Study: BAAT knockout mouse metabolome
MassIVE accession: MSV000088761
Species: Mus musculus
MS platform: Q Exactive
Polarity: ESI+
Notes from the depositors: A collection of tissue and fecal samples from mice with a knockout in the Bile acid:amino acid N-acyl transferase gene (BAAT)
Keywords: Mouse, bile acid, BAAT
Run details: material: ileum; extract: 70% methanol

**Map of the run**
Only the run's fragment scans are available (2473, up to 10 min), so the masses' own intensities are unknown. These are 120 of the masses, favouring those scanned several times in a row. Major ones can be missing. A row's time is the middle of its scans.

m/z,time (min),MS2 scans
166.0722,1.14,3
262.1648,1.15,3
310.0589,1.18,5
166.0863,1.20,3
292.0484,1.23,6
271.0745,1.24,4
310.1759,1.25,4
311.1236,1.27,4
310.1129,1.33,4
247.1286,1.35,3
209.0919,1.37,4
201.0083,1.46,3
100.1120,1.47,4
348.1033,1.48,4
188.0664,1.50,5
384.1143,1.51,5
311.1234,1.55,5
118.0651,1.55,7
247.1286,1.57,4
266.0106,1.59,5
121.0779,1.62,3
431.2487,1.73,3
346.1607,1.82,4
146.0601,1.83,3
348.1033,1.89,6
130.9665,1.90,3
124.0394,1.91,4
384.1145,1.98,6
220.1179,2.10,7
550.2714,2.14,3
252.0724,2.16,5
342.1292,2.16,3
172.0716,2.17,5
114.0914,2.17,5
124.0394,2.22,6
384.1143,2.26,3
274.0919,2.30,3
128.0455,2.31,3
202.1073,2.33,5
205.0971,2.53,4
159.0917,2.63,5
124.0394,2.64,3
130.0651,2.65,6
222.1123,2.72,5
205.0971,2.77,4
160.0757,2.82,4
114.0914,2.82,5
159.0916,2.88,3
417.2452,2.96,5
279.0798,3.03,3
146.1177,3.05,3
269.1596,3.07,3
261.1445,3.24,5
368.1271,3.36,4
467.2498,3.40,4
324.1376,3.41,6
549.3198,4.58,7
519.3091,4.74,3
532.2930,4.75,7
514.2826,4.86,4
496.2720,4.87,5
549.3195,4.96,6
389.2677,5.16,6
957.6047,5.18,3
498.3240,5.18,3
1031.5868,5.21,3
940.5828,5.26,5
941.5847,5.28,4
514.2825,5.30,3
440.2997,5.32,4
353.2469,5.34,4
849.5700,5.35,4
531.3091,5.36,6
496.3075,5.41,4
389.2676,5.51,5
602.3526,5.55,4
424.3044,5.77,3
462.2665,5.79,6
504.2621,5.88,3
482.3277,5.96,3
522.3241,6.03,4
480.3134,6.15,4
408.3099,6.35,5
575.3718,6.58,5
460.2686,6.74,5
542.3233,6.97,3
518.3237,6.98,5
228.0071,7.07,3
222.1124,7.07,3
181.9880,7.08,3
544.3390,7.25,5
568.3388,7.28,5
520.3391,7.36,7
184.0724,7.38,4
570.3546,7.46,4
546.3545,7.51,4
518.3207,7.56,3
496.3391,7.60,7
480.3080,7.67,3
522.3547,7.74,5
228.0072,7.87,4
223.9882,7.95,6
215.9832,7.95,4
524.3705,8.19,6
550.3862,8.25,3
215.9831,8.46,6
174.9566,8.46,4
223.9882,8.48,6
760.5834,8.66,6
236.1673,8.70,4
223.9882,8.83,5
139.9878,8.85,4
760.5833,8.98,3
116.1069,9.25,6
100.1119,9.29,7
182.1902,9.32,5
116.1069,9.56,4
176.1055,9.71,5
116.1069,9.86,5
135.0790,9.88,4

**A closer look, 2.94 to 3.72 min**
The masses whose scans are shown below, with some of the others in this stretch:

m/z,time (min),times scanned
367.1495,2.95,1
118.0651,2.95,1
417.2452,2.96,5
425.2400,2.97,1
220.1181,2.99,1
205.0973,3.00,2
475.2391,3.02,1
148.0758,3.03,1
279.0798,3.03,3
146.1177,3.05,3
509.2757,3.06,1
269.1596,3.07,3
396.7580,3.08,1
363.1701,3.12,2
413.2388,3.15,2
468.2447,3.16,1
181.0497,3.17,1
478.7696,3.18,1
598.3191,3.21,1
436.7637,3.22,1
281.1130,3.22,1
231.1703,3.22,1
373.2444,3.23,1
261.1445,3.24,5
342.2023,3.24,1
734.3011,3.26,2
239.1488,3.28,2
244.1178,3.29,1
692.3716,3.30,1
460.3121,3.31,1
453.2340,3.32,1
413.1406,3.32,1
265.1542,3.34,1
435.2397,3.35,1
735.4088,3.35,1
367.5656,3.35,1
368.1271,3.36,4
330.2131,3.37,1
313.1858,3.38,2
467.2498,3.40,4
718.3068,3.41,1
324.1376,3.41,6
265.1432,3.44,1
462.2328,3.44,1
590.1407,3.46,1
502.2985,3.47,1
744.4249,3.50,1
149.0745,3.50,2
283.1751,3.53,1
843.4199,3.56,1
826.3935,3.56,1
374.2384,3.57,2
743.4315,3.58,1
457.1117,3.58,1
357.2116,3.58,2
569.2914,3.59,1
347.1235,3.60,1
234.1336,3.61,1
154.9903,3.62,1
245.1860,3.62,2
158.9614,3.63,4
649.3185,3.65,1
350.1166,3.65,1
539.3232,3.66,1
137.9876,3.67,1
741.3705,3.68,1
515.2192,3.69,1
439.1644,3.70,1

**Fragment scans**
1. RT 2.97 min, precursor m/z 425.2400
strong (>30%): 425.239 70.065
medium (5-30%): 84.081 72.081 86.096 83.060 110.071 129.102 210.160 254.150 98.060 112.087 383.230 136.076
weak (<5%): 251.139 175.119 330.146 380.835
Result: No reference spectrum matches. Formula: undetermined. Mass differences fit C2H2O to 383.230. Fragments with one fitting formula: 136.076 C8H10NO+, 129.102 C6H13N2O+, 112.087 C5H10N3+, 110.071 C5H8N3+, 98.060 C5H8NO+, 86.096 C5H12N+, 84.081 C5H10N+, 83.060 C4H7N2+, 72.081 C4H10N+, 70.065 C4H8N+.

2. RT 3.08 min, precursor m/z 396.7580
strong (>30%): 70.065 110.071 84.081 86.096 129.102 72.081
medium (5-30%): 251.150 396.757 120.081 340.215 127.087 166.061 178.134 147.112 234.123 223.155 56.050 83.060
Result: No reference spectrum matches. Formula: undetermined. Fragments with one fitting formula: 147.112 C6H15N2O2+, 129.102 C6H13N2O+, 127.087 C6H11N2O+, 120.081 C8H10N+, 110.071 C5H8N3+, 86.096 C5H12N+, 84.081 C5H10N+, 83.060 C4H7N2+, 72.081 C4H10N+, 70.065 C4H8N+, 56.050 C3H6N+.

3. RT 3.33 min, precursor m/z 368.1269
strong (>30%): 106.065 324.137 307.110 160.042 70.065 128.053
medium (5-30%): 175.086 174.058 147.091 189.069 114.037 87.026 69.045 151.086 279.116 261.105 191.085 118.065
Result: [M+H]+ of C16H21N3O5S; a weak lead is CC1(C)SC(C(NC(=O)C(N)c2ccccc2)C(=O)O)NC1C(=O)O or something close to it. (p = 0.58).
Peak assignments:
m/z 69.045 C3H5N2+
m/z 70.065 C4H8N+
m/z 87.026 C4H7S+
m/z 106.065 C7H8N+
m/z 114.037 C5H8NS+
m/z 118.065 C8H8N+
m/z 128.053 C6H10NS+
m/z 147.091 C9H11N2+
m/z 151.086 C8H11N2O+
m/z 160.042 C6H10NO2S+
m/z 174.058 C7H12NO2S+
m/z 175.086 C10H11N2O+
m/z 261.105 C14H17N2OS+
m/z 279.116 C14H19N2O2S+
m/z 307.110 C15H19N2O3S+
m/z 324.137 C15H22N3O3S+

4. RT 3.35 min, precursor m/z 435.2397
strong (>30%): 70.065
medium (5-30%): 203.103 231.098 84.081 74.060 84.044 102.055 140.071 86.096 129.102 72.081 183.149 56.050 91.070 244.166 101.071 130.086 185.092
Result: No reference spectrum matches. Formula: undetermined. Fragments with one fitting formula: 140.071 C7H10NO2+, 129.102 C6H13N2O+, 102.055 C4H8NO2+, 101.071 C4H9N2O+, 86.096 C5H12N+, 84.081 C5H10N+, 84.044 C4H6NO+, 74.060 C3H8NO+, 72.081 C4H10N+, 70.065 C4H8N+, 56.050 C3H6N+.

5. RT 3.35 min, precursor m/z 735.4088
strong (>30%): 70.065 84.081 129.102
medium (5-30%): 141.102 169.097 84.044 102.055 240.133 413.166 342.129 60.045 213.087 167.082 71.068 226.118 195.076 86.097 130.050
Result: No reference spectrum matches. Formula: undetermined. Fragments with one fitting formula: 169.097 C8H13N2O2+, 167.082 C8H11N2O2+, 141.102 C7H13N2O+, 130.050 C5H8NO3+, 129.102 C6H13N2O+, 102.055 C4H8NO2+, 86.097 C5H12N+, 84.081 C5H10N+, 84.044 C4H6NO+, 70.065 C4H8N+, 60.045 C2H6NO+.

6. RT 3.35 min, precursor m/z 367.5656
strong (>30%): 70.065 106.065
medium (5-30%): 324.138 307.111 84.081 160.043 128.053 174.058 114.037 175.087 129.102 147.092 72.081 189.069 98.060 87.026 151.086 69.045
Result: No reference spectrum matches. Formula: undetermined. Fragments with one fitting formula: 151.086 C8H11N2O+, 147.092 C9H11N2+, 129.102 C6H13N2O+, 106.065 C7H8N+, 98.060 C5H8NO+, 84.081 C5H10N+, 72.081 C4H10N+, 70.065 C4H8N+, 69.045 C3H5N2+.

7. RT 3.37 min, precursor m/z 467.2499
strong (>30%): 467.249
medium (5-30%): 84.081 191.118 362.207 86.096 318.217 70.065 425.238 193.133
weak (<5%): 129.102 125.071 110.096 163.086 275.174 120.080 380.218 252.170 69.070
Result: Best ion formula, uncertain: C22H35N4O7+. (p = 0.66).
Peak assignments:
m/z 69.070 C5H9+
m/z 70.065 C4H8N+
m/z 84.081 C5H10N+
m/z 86.096 C5H12N+
m/z 110.096 C7H12N+
m/z 120.080 C8H10N+
m/z 125.071 C6H9N2O+
m/z 129.102 C6H13N2O+
m/z 163.086 C9H11N2O+
m/z 191.118 C11H15N2O+
m/z 193.133 C11H17N2O+
m/z 252.170 C13H22N3O2+
m/z 275.174 C16H23N2O2+
m/z 318.217 C18H28N3O2+
m/z 362.207 C19H28N3O4+
m/z 380.218 C19H30N3O5+
m/z 425.238 C20H33N4O6+
m/z 467.249 C22H35N4O7+ (precursor)
Ranked candidates for C22H34N4O7 [M+H]+:
CC(=O)NC(CCCCN=c1ccn(CCCCC(NC(C)=O)C(=O)O)c(C)c1O)C(=O)O (0.11)
none of these (0.89)

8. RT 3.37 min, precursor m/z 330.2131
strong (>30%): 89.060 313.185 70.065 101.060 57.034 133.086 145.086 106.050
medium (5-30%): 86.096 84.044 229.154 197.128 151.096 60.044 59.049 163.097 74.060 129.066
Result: Best ion formula, uncertain: C13H32NO8+. (p = 0.60).
Peak assignments:
m/z 57.034 C3H5O+
m/z 59.049 C3H7O+
m/z 89.060 C4H9O2+
m/z 101.060 C5H9O2+
m/z 133.086 C6H13O3+
m/z 145.086 C7H13O3+
m/z 151.096 C6H15O4+
m/z 163.097 C7H15O4+
m/z 313.185 C13H29O8+

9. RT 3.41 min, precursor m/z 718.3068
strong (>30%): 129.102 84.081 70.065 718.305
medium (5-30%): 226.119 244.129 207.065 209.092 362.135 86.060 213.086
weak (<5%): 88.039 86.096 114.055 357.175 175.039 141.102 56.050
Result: Best ion formula, uncertain: C29H48N7O12S+. (p = 0.69).
Peak assignments:
m/z 70.065 C4H8N+
m/z 84.081 C5H10N+
m/z 86.060 C4H8NO+
m/z 86.096 C5H12N+
m/z 88.039 C3H6NO2+
m/z 129.102 C6H13N2O+
m/z 209.092 C10H13N2O3+
m/z 213.086 C9H13N2O4+
m/z 226.119 C10H16N3O3+
m/z 244.129 C10H18N3O4+
m/z 718.305 C29H48N7O12S+ (precursor)

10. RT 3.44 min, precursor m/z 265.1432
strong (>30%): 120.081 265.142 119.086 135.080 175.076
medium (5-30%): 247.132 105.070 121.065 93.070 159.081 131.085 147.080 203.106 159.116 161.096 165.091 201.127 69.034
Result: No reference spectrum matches. Formula: undetermined. Mass differences fit H2O to 247.132, CH2O2 + H2O to 201.127, C6H10O4 to 119.086. Fragments with one fitting formula: 159.116 C12H15+, 135.080 C9H11O+, 131.085 C10H11+, 121.065 C8H9O+, 120.081 C8H10N+, 119.086 C9H11+, 105.070 C8H9+, 93.070 C7H9+, 69.034 C4H5O+.

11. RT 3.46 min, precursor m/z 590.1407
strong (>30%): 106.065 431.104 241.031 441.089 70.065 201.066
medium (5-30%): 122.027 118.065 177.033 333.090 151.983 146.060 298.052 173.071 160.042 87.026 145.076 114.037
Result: Likely formula C22H31N5O8S3 ([M+H]+, ion C22H32N5O8S3+). (p = 0.87).
Peak assignments:
m/z 70.065 C4H8N+
m/z 87.026 C4H7S+
m/z 106.065 C7H8N+
m/z 114.037 C5H8NS+
m/z 118.065 C8H8N+
m/z 122.027 C3H8NO2S+
m/z 145.076 C9H9N2+
m/z 146.060 C9H8NO+
m/z 160.042 C6H10NO2S+
m/z 173.071 C10H9N2O+
m/z 431.104 C16H23N4O6S2+
m/z 441.089 C17H21N4O6S2+
Ranked candidates for C22H31N5O8S3 [M+H]+:
CC1(C)SC(C(NC(=O)C(N)c2ccccc2)C(=O)NC(CSSCC(N)C(=O)O)C(=O)O)NC1C(=O)O (in silico) (0.23)
none of these (0.77)

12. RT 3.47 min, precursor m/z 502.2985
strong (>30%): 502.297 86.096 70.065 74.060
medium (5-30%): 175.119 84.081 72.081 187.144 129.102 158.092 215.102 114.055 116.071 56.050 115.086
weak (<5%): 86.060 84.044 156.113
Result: Likely formula C21H39N7O7 ([M+H]+, ion C21H40N7O7+). (p = 0.90). Class: Carboxylic acids and derivatives.
Peak assignments:
m/z 56.050 C3H6N+
m/z 70.065 C4H8N+
m/z 72.081 C4H10N+
m/z 74.060 C3H8NO+
m/z 84.044 C4H6NO+
m/z 84.081 C5H10N+
m/z 86.060 C4H8NO+
m/z 86.096 C5H12N+
m/z 114.055 C5H8NO2+
m/z 115.086 C5H11N2O+
m/z 116.071 C5H10NO2+
m/z 129.102 C6H13N2O+
m/z 156.113 C7H14N3O+
m/z 158.092 C6H12N3O2+
m/z 175.119 C6H15N4O2+
m/z 187.144 C9H19N2O2+
m/z 215.102 C9H15N2O4+
m/z 502.297 C21H40N7O7+ (precursor)

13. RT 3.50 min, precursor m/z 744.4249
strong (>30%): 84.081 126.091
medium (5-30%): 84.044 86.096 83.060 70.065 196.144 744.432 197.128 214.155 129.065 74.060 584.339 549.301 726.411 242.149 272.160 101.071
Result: Best ion formula, uncertain: C32H58N9O11+. (p = 0.55).
Peak assignments:
m/z 70.065 C4H8N+
m/z 74.060 C3H8NO+
m/z 83.060 C4H7N2+
m/z 84.044 C4H6NO+
m/z 84.081 C5H10N+
m/z 86.096 C5H12N+
m/z 101.071 C4H9N2O+
m/z 126.091 C7H12NO+
m/z 129.065 C5H9N2O2+
m/z 196.144 C10H18N3O+
m/z 197.128 C10H17N2O2+
m/z 214.155 C10H20N3O2+
m/z 242.149 C11H20N3O3+
m/z 272.160 C12H22N3O4+
m/z 584.339 C26H46N7O8+
m/z 726.411 C32H56N9O10+
m/z 744.432 C32H58N9O11+ (precursor)

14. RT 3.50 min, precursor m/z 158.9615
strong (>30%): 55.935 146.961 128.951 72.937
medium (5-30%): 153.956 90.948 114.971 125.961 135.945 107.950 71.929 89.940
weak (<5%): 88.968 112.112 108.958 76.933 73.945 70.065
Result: Likely salt cluster ion. (p = 0.80)

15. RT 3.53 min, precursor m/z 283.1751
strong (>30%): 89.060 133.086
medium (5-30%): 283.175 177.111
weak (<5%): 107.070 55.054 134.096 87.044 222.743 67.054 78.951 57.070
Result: [M+H]+ of C12H26O7, probably Hexaethylene glycol, OCCOCCOCCOCCOCCOCCO. (p = 0.83).
Peak assignments:
m/z 89.060 C4H9O2+ (piece *CCOCCO)
m/z 107.070 C4H11O3+ (piece *OCCOCCO)
m/z 133.086 C6H13O3+ (piece *CCOCCOCCO)
m/z 177.111 C8H17O4+ (piece *CCOCCOCCOCCO)
m/z 283.175 C12H27O7+ (precursor)
Ranked candidates for C12H26O7 [M+H]+:
Hexaethylene glycol, OCCOCCOCCOCCOCCOCCO (0.83)
none of these (0.17)

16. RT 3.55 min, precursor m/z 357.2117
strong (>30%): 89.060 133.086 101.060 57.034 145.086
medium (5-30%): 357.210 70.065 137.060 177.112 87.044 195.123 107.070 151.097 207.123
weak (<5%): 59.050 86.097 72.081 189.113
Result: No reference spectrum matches. Formula: undetermined. Fragments with one fitting formula: 151.097 C6H15O4+, 145.086 C7H13O3+, 137.060 C8H9O2+, 133.086 C6H13O3+, 107.070 C4H11O3+, 101.060 C5H9O2+, 89.060 C4H9O2+, 87.044 C4H7O2+, 70.065 C4H8N+, 57.034 C3H5O+.

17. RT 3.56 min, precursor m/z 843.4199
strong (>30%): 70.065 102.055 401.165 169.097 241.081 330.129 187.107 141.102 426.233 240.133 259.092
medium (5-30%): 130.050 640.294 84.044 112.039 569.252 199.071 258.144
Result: Best ion formula, uncertain: C35H59N10O14+. Another ion of the same compound would help confirm this. (p = 0.81).
Peak assignments:
m/z 70.065 C4H8N+
m/z 84.044 C4H6NO+
m/z 102.055 C4H8NO2+
m/z 112.039 C5H6NO2+
m/z 130.050 C5H8NO3+
m/z 141.102 C7H13N2O+
m/z 169.097 C8H13N2O2+
m/z 187.107 C8H15N2O3+
m/z 199.071 C8H11N2O4+
m/z 240.133 C11H18N3O3+
m/z 241.081 C10H13N2O5+
m/z 258.144 C11H20N3O4+
m/z 259.092 C10H15N2O6+
m/z 330.129 C13H20N3O7+
m/z 569.252 C19H37N8O12+

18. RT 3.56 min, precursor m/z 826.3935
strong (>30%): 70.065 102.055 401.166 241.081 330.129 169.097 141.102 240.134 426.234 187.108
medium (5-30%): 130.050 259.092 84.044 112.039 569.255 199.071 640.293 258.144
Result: Likely formula C35H55N9O14 ([M+H]+, ion C35H56N9O14+). (p = 0.84).
Peak assignments:
m/z 70.065 C4H8N+
m/z 84.044 C4H6NO+
m/z 102.055 C4H8NO2+
m/z 112.039 C5H6NO2+
m/z 130.050 C5H8NO3+
m/z 141.102 C7H13N2O+
m/z 169.097 C8H13N2O2+
m/z 187.108 C8H15N2O3+
m/z 199.071 C8H11N2O4+
m/z 240.134 C11H18N3O3+
m/z 241.081 C10H13N2O5+
m/z 258.144 C11H20N3O4+
m/z 259.092 C10H15N2O6+
m/z 640.293 C27H42N7O11+
Ranked candidates for C35H55N9O14 [M+H]+:
CC(=O)NC(CO)C(=O)NC(CCC(=O)O)C(=O)NC(C)C(=O)NC(C)C(=O)N1CCCC1C(=O)NC(C)C(=O)NC(C)C(=O)N1CCCC1C(=O)NC(C)C(=O)O (in silico) (0.21)
none of these (0.79)

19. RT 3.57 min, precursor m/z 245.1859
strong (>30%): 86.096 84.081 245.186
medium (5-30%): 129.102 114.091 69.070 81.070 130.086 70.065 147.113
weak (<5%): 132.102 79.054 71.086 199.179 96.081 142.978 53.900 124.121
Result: [M+H]+ of C12H24N2O3; a weak lead is Leucylleucine, CC(C)CC(N)C(=O)NC(CC(C)C)C(=O)O or something close to it. (p = 0.67).
Peak assignments:
m/z 69.070 C5H9+
m/z 70.065 C4H8N+
m/z 79.054 C6H7+
m/z 81.070 C6H9+
m/z 84.081 C5H10N+
m/z 86.096 C5H12N+
m/z 114.091 C6H12NO+
m/z 129.102 C6H13N2O+
m/z 130.086 C6H12NO2+
m/z 132.102 C6H14NO2+
m/z 147.113 C6H15N2O2+
m/z 245.186 C12H25N2O3+ (precursor)
Ranked candidates for C12H24N2O3 [M+H]+:
Leucylleucine, CC(C)CC(N)C(=O)NC(CC(C)C)C(=O)O (0.12)
Isoleucylisoleucine, CCC(C)C(N)C(=O)NC(C(=O)O)C(C)CC (0.06)
H-Leu-Ile-OH, CCC(C)C(NC(=O)C(N)CC(C)C)C(=O)O (0.06)
H-Ile-Leu-OH, CCC(C)C(N)C(=O)NC(CC(C)C)C(=O)O (0.03)
none of these (0.73)

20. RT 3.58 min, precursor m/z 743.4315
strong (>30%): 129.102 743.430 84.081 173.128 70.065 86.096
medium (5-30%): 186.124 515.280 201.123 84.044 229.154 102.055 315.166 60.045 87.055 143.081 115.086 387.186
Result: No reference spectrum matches. Candidate ion formulas, none certain: C37H63N2O13+, score 0.21. Fragments with one fitting formula: 173.128 C8H17N2O2+, 143.081 C6H11N2O2+, 129.102 C6H13N2O+, 115.086 C5H11N2O+, 102.055 C4H8NO2+, 87.055 C3H7N2O+, 86.096 C5H12N+, 84.081 C5H10N+, 84.044 C4H6NO+, 70.065 C4H8N+, 60.045 C2H6NO+.

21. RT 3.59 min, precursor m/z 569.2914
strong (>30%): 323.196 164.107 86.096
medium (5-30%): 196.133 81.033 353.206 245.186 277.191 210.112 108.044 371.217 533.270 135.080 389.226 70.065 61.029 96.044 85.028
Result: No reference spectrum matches. Formula: undetermined. Mass differences fit C12H20O10 to 245.186. Fragments with one fitting formula: 164.107 C10H14NO+, 135.080 C9H11O+, 108.044 C6H6NO+, 96.044 C5H6NO+, 86.096 C5H12N+, 85.028 C4H5O2+, 81.033 C5H5O+, 70.065 C4H8N+, 61.029 C2H5O2+.

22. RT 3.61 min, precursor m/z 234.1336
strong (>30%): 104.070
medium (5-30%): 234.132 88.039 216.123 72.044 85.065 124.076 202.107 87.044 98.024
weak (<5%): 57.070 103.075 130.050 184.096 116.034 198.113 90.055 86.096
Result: Tentatively Methyl pantothenate, COC(=O)CCNC(=O)C(O)C(C)(C)CO (C10H19NO5, [M+H]+). (p = 0.64).
Peak assignments:
m/z 57.070 C4H9+
m/z 72.044 C3H6NO+
m/z 85.065 C5H9O+
m/z 86.096 C5H12N+
m/z 87.044 C4H7O2+
m/z 88.039 C3H6NO2+
m/z 90.055 C3H8NO2+
m/z 98.024 C4H4NO2+
m/z 103.075 C5H11O2+
m/z 104.070 C4H10NO2+
m/z 116.034 C4H6NO3+
m/z 124.076 C7H10NO+
m/z 130.050 C5H8NO3+
m/z 184.096 C9H14NO3+
m/z 198.113 C10H16NO3+
m/z 202.107 C9H16NO4+
m/z 216.123 C10H18NO4+
m/z 234.132 C10H20NO5+ (precursor)
Ranked candidates for C10H19NO5 [M+H]+:
Methyl pantothenate, COC(=O)CCNC(=O)C(O)C(C)(C)CO (0.64)
none of these (0.36)

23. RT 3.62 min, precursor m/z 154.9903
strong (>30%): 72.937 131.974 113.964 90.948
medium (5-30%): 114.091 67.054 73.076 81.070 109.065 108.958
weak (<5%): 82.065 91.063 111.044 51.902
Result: Likely inorganic or metal-containing ion. (p = 0.80)

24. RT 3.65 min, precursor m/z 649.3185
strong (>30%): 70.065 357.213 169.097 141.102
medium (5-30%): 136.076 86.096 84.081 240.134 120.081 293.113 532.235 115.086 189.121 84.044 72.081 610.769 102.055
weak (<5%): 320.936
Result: Best ion formula, uncertain: C30H45N6O10+. (p = 0.68).
Peak assignments:
m/z 70.065 C4H8N+
m/z 72.081 C4H10N+
m/z 84.044 C4H6NO+
m/z 84.081 C5H10N+
m/z 86.096 C5H12N+
m/z 102.055 C4H8NO2+
m/z 115.086 C5H11N2O+
m/z 120.081 C8H10N+
m/z 136.076 C8H10NO+
m/z 141.102 C7H13N2O+
m/z 169.097 C8H13N2O2+
m/z 240.134 C11H18N3O3+

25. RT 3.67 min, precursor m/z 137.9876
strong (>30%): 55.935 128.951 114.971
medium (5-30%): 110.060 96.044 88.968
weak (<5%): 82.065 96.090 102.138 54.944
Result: Likely inorganic or metal-containing ion. (p = 0.80)

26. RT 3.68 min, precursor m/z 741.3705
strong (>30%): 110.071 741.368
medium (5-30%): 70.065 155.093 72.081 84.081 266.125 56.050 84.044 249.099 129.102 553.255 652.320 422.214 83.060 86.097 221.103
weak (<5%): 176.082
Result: Likely formula C31H52N10O9S ([M+H]+, ion C31H53N10O9S+). (p = 0.80).
Peak assignments:
m/z 56.050 C3H6N+
m/z 70.065 C4H8N+
m/z 72.081 C4H10N+
m/z 83.060 C4H7N2+
m/z 84.044 C4H6NO+
m/z 84.081 C5H10N+
m/z 86.097 C5H12N+
m/z 110.071 C5H8N3+
m/z 129.102 C6H13N2O+
m/z 155.093 C6H11N4O+
m/z 176.082 C9H10N3O+
m/z 266.125 C11H16N5O3+
m/z 652.320 C28H46N9O7S+
m/z 741.368 C31H53N10O9S+ (precursor)

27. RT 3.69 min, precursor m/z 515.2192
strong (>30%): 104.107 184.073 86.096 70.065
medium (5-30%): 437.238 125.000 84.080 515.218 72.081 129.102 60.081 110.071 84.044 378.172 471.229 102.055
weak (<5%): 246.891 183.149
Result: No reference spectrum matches. Formula: undetermined. Fragments with one fitting formula: 129.102 C6H13N2O+, 110.071 C5H8N3+, 104.107 C5H14NO+, 102.055 C4H8NO2+, 86.096 C5H12N+, 84.080 C5H10N+, 84.044 C4H6NO+, 72.081 C4H10N+, 70.065 C4H8N+, 60.081 C3H10N+.

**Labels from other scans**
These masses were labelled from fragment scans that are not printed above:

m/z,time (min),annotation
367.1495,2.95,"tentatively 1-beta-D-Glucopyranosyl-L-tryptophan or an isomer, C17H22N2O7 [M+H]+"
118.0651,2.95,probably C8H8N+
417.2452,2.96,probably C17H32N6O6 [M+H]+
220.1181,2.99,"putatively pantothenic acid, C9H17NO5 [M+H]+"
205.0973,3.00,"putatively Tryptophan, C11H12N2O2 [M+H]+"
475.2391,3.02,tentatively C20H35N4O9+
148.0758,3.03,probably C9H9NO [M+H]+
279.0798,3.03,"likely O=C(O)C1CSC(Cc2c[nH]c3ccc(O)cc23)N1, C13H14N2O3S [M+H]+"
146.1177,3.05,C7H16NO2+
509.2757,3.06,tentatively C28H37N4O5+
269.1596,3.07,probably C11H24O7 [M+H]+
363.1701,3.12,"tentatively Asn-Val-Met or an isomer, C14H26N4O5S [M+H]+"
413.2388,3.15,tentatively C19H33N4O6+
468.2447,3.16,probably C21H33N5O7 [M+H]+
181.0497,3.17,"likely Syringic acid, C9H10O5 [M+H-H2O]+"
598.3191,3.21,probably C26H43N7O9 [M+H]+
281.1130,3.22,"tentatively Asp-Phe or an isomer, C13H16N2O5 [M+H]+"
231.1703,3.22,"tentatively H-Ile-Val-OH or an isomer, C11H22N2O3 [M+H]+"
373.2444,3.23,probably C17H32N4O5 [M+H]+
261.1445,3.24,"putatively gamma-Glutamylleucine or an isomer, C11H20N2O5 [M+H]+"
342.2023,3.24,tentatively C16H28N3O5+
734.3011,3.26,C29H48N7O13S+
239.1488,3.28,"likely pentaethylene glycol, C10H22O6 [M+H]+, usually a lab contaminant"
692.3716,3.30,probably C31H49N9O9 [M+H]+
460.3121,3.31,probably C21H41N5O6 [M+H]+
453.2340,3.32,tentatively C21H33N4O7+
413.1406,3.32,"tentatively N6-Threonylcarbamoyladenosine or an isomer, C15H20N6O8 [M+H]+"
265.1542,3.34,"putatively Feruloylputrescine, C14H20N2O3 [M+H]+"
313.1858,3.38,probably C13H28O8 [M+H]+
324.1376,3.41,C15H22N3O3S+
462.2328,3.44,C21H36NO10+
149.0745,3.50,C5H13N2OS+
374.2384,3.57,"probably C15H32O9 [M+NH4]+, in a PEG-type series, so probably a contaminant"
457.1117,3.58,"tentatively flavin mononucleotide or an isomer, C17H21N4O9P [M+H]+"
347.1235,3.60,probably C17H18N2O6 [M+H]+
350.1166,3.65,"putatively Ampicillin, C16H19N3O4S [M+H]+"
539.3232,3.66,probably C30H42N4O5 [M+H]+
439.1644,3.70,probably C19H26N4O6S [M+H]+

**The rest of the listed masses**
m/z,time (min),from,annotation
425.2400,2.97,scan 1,unlabelled
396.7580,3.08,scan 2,unlabelled
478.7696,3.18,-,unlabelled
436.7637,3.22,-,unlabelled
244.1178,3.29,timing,probably [M+H-NH3]+ of the molecule that gives 261.1445 (putatively gamma-Glutamylleucine or an isomer)
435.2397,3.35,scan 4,unlabelled
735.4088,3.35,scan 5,unlabelled
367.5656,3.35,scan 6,unlabelled
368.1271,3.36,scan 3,"tentatively CC1(C)SC(C(NC(=O)C(N)c2ccccc2)C(=O)O)NC1C(=O)O or an isomer, C16H21N3O5S [M+H]+"
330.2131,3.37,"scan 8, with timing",probably [M+NH4]+ of the molecule that gives 313.1858 (C13H28O8)
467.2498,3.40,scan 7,tentatively C22H35N4O7+
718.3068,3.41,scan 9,tentatively C29H48N7O12S+
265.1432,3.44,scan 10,unlabelled
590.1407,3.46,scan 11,probably C22H31N5O8S3 [M+H]+
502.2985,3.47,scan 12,probably C21H39N7O7 [M+H]+
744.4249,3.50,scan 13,tentatively C32H58N9O11+
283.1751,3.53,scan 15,"likely Hexaethylene glycol, C12H26O7 [M+H]+, usually a lab contaminant"
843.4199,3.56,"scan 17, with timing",probably [M+NH4]+ of the molecule that gives 826.3935 (C35H55N9O14)
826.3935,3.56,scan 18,probably C35H55N9O14 [M+H]+
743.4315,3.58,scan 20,unlabelled
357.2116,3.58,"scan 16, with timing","probably [M+H]+ of the molecule that gives 374.2384 (C15H32O9), in a PEG-type series, so probably a contaminant"
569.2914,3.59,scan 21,unlabelled
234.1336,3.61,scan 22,"tentatively Methyl pantothenate, C10H19NO5 [M+H]+"
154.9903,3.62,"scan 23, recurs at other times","probably an inorganic or metal-containing ion (perhaps background, or a peak's tail)"
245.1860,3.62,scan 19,"tentatively Leucylleucine or an isomer, C12H24N2O3 [M+H]+"
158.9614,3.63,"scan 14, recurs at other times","probably a salt cluster ion (perhaps background, or a peak's tail)"
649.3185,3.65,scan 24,tentatively C30H45N6O10+
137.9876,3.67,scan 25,probably an inorganic or metal-containing ion
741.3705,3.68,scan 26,probably C31H52N10O9S [M+H]+
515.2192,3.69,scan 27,unlabelled

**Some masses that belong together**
- At 3.24 min, 2 masses probably come from one molecule, putatively gamma-Glutamylleucine or an isomer (C11H20N2O5): 261.1445 [M+H]+ and 244.1178 [M+H-NH3]+.
- At 3.38 min, 2 masses probably come from one molecule, C13H28O8: 313.1858 [M+H]+ and 330.2131 [M+NH4]+.
- At 3.56 min, 2 masses probably come from one molecule, C35H55N9O14: 826.3935 [M+H]+ and 843.4199 [M+NH4]+.
- At 3.57 min, 2 masses probably come from one molecule, C15H32O9, in a PEG-type series, so probably a contaminant: 374.2384 [M+NH4]+ and 357.2116 [M+H]+.